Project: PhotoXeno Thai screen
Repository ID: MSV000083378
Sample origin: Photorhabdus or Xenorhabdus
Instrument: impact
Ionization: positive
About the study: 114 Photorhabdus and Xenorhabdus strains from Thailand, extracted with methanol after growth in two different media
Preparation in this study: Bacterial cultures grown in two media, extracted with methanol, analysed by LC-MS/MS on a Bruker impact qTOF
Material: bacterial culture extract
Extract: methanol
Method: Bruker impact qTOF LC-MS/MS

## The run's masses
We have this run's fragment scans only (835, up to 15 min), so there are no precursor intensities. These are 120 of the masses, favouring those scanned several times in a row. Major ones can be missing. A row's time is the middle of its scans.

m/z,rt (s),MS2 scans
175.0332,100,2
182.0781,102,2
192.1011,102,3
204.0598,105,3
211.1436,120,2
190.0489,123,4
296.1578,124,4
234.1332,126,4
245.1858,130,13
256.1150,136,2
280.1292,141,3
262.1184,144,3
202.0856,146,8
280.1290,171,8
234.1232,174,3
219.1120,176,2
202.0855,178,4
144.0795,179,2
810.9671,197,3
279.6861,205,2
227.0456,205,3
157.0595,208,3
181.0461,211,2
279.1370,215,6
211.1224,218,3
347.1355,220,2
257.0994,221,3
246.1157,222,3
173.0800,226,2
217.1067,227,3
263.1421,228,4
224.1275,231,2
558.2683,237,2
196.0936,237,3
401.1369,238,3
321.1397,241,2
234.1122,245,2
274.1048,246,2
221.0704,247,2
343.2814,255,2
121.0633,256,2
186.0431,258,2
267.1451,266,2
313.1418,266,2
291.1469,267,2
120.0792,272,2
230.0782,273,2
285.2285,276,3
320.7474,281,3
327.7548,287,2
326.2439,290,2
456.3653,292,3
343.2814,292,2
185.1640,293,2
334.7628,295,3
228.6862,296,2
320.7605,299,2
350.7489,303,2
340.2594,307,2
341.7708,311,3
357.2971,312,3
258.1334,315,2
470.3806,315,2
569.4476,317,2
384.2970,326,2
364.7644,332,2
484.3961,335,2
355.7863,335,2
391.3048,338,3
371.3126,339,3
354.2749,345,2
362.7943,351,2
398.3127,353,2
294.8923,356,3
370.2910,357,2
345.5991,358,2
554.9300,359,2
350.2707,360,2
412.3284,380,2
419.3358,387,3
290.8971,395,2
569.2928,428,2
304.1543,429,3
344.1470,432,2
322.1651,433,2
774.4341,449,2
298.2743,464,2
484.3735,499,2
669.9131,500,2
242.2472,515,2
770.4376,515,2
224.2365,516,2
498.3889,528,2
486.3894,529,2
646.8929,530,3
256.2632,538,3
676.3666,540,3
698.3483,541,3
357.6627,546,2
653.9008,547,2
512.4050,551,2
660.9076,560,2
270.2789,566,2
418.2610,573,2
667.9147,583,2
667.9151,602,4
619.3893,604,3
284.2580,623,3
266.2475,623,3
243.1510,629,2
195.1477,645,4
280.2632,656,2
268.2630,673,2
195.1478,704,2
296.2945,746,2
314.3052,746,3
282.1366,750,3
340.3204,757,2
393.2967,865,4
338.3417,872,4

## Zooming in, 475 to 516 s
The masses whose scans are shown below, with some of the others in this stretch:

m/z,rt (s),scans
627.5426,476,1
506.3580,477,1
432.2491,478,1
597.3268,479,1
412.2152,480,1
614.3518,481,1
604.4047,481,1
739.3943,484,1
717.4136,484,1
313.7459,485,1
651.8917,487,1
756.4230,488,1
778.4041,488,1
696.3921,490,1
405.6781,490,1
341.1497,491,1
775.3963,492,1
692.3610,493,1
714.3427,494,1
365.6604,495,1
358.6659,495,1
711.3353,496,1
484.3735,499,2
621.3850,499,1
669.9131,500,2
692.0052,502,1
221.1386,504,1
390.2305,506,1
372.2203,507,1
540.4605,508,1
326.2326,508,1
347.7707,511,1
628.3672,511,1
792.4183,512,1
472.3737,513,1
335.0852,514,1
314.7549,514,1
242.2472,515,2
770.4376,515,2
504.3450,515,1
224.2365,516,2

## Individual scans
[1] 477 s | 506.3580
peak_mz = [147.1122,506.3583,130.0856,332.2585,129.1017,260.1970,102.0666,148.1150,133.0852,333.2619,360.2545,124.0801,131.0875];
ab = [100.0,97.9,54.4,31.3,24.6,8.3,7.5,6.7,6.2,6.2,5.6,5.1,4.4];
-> C28H48N3O5+; most likely C28H47N3O5 as [M+H]+. No structure assigned. This scan alone may not settle the call.
Assigned peaks:
- 102.0666 = C3H8N3O+
- 129.1017 = C6H13N2O+
- 130.0856 = C6H12NO2+
- 147.1122 = C6H15N2O2+
- 332.2585 = C21H34NO2+ loss of C7H14N2O3
- 506.3583 = C28H48N3O5+ (precursor)

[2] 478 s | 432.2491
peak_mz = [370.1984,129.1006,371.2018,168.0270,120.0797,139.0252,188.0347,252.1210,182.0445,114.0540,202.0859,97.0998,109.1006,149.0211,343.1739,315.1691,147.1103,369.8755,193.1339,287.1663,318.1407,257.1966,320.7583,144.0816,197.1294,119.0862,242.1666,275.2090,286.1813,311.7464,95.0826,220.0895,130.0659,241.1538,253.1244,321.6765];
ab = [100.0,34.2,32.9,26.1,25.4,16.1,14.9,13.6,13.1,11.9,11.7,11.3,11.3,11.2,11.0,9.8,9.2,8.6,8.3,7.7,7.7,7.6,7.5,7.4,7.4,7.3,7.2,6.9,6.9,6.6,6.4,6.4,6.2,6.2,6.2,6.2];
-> By mass alone: 147.1103 C6H15N2O2+, 97.0998 C7H13+.

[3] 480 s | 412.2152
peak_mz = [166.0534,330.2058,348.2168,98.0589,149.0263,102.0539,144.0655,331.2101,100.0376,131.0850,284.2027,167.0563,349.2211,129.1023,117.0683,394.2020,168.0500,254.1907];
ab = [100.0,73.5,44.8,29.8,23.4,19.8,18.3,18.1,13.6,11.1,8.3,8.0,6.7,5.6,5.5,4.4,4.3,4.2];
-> By mass alone: 102.0539 C4H8NO2+. Candidate ion formulas, none certain: C21H34NO5S+ 0.28.

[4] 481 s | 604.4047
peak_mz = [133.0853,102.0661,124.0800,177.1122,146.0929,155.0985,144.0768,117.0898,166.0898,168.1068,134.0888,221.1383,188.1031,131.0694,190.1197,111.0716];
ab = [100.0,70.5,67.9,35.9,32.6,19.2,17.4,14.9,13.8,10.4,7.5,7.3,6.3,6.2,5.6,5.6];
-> Composition C32H54N5O6+; not identified further. This scan alone may not settle the call.
Assigned peaks:
- 102.0661 = C3H8N3O+
- 117.0898 = C6H13O2+
- 131.0694 = C6H11O3+
- 144.0768 = C5H10N3O2+

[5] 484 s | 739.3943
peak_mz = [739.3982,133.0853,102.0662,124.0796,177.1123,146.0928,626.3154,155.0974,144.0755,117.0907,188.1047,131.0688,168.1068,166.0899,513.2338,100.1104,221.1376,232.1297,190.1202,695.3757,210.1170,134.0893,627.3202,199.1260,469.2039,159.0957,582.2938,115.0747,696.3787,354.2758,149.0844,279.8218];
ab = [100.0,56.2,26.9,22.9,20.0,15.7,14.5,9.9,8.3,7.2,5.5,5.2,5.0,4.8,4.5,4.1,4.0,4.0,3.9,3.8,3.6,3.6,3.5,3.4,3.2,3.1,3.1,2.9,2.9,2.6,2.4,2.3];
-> Best ion formula, uncertain: C38H55N6O9+. This ion alone may not settle the call.
Assigned peaks:
- 100.1104 = C6H14N+
- 102.0662 = C3H8N3O+
- 115.0747 = C6H11O2+
- 117.0907 = C6H13O2+
- 131.0688 = C6H11O3+
- 144.0755 = C5H10N3O2+
- 188.1047 = C12H14NO+
- 210.1170 = C5H16N5O4+
- 513.2338 = C26H33N4O7+
- 695.3757 = C36H51N6O8+ loss of C2H4O
- 739.3982 = C38H55N6O9+ (precursor)

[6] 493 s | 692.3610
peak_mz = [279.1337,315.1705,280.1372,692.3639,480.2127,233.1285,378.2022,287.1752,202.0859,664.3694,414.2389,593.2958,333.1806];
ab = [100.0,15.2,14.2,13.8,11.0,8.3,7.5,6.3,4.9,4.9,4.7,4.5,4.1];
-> Candidate ion formulas, none certain: C36H54NO12+ 0.13.

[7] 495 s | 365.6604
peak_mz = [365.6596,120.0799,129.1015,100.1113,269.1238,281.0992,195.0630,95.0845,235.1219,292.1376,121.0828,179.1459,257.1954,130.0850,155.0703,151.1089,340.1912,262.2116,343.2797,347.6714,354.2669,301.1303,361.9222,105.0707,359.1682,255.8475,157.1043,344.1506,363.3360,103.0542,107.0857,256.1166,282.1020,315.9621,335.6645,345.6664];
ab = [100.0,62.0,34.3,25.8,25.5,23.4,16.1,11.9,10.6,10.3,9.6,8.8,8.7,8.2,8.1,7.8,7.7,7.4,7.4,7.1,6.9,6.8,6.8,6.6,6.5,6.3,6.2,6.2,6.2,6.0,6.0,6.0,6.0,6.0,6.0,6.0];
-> By mass alone: 107.0857 C8H11+, 100.1113 C6H14N+.

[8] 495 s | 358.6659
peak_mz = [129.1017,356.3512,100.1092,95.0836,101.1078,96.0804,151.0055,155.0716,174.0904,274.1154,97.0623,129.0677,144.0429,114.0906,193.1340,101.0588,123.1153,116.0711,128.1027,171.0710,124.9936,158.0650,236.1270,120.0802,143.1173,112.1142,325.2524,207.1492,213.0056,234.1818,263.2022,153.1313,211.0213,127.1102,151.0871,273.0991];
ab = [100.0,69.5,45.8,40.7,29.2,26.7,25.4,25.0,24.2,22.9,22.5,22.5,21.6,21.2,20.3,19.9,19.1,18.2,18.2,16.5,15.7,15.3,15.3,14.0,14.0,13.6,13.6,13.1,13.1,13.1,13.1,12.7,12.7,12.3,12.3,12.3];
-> By mass alone: 116.0711 C5H10NO2+, 101.1078 C5H13N2+.

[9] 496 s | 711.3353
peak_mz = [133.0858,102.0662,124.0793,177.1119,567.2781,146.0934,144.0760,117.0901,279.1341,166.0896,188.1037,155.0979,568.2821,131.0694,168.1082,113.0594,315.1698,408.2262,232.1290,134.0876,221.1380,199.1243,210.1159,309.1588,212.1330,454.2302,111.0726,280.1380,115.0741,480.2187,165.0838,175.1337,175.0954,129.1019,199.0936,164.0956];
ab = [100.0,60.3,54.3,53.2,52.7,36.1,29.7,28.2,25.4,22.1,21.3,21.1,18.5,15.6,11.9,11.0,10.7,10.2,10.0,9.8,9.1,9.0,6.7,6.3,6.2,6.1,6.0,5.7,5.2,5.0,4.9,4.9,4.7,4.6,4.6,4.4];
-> No confident match or formula.

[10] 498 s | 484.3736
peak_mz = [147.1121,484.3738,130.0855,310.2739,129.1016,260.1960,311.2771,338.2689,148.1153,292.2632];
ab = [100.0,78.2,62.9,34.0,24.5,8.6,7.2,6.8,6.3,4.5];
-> C26H50N3O5+; most likely C26H49N3O5 as [M+H]+. No structure assigned.
Assigned peaks:
- 129.1016 = C6H13N2O+
- 130.0855 = C6H12NO2+
- 147.1121 = C6H15N2O2+
- 260.1960 = C12H26N3O3+
- 292.2632 = C19H34NO+ loss of C7H16N2O4
- 310.2739 = C19H36NO2+ loss of C7H14N2O3
- 338.2689 = C20H36NO3+ loss of C6H14N2O2
- 484.3738 = C26H50N3O5+ (precursor)

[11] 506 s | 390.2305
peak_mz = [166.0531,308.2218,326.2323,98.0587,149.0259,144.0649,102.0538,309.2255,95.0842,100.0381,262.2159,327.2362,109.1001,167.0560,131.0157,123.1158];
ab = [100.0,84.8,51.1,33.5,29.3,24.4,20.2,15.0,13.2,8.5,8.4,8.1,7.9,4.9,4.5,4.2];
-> By mass alone: 102.0538 C4H8NO2+. Candidate ion formulas, none certain: C19H36NO5S+ 0.44.

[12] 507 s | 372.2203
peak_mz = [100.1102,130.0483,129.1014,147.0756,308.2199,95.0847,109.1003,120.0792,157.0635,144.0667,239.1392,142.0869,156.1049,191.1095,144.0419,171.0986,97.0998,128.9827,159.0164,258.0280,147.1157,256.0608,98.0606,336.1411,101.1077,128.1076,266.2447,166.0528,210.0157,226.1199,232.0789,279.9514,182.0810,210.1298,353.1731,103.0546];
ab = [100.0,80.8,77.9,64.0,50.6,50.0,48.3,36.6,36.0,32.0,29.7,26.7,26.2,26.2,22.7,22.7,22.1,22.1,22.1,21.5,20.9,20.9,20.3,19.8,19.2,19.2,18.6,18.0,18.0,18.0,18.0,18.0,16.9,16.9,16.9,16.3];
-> By mass alone: 101.1077 C5H13N2+, 100.1102 C6H14N+, 97.0998 C7H13+.

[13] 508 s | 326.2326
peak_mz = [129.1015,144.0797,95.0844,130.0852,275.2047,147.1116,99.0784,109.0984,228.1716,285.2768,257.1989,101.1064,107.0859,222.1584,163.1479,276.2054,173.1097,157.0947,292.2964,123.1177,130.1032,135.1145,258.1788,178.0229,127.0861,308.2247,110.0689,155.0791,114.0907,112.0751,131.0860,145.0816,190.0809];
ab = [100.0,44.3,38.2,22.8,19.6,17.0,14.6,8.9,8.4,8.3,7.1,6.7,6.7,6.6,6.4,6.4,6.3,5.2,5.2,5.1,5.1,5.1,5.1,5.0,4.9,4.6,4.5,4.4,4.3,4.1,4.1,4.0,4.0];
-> By mass alone: 163.1479 C12H19+, 123.1177 C9H15+, 107.0859 C8H11+, 101.1064 C5H13N2+.

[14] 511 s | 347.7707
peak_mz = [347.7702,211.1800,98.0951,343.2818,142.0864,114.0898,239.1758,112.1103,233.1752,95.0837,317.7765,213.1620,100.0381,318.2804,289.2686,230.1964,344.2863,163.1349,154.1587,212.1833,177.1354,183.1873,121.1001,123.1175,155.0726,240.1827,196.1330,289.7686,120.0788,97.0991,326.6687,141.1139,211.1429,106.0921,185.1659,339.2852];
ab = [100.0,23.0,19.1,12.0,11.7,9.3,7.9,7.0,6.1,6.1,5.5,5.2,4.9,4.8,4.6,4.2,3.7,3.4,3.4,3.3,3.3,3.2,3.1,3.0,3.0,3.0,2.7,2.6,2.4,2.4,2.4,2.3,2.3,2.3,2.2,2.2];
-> By mass alone: 123.1175 C9H15+, 112.1103 C7H14N+, 98.0951 C6H12N+, 97.0991 C7H13+.

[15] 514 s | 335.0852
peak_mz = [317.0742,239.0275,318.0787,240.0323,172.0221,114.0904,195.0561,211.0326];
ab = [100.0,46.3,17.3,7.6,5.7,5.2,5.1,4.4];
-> C19H15N2O2S+; most likely C19H14N2O2S as [M+H]+. No structure assigned.
Assigned peaks:
- 172.0221 = C10H6NS+ loss of C9H9NO2
- 211.0326 = C12H7N2S+ loss of C7H8O2
- 239.0275 = C13H7N2OS+ loss of C6H8O
- 317.0742 = C19H13N2OS+ loss of H2O

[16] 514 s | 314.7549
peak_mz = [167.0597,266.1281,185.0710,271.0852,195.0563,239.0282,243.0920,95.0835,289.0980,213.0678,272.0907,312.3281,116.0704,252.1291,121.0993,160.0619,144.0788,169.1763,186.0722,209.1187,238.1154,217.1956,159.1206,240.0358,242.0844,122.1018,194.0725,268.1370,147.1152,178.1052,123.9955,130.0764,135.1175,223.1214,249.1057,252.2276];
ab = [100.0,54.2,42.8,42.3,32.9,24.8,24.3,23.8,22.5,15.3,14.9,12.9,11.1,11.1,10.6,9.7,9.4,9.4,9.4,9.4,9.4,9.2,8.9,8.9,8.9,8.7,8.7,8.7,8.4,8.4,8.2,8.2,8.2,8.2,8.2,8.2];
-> No confident match or formula.

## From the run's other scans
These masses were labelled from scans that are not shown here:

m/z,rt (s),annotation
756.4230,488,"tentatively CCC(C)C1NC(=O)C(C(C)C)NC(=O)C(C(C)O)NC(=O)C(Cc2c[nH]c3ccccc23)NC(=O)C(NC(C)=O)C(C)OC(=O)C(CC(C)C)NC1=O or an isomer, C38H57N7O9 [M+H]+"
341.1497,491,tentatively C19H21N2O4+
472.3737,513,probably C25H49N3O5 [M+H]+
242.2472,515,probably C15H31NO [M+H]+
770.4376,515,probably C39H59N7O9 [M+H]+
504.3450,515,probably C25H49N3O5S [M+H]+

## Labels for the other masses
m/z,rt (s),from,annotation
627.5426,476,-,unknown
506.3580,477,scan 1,probably C28H47N3O5 [M+H]+
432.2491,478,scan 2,unknown
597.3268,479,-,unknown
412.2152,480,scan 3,unknown
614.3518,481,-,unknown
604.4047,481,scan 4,probably C32H54N5O6+
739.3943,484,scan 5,tentatively C38H55N6O9+
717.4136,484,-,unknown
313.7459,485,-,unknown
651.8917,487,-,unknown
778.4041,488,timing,probably [M+Na]+ of the molecule that gives 756.4230 (C38H57N7O9)
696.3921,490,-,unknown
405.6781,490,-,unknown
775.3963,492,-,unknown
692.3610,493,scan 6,unknown
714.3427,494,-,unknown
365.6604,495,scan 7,unknown
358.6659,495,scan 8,unknown
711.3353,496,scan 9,unknown
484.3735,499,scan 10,probably C26H49N3O5 [M+H]+
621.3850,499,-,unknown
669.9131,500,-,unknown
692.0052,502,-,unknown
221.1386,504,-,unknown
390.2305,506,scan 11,unknown
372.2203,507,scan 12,unknown
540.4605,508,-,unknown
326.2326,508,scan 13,unknown
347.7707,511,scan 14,unknown
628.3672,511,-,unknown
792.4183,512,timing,probably [M+Na]+ of the molecule that gives 770.4376 (C39H59N7O9)
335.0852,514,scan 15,probably C19H14N2O2S [M+H]+
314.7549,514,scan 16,unknown
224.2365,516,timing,probably [M+H-H2O]+ of the molecule that gives 242.2472 (C15H31NO)

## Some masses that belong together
- At 488 s, 2 masses probably come from one molecule, tentatively CCC(C)C1NC(=O)C(C(C)C)NC(=O)C(C(C)O)NC(=O)C(Cc2c[nH]c3ccccc23)NC(=O)C(NC(C)=O)C(C)OC(=O)C(CC(C)C)NC1=O or an isomer (C38H57N7O9): 756.4230 [M+H]+ and 778.4041 [M+Na]+.
- At 515 s, 2 masses probably come from one molecule, C15H31NO: 242.2472 [M+H]+ and 224.2365 [M+H-H2O]+.
- At 515 s, 2 masses probably come from one molecule, C39H59N7O9: 770.4376 [M+H]+ and 792.4183 [M+Na]+.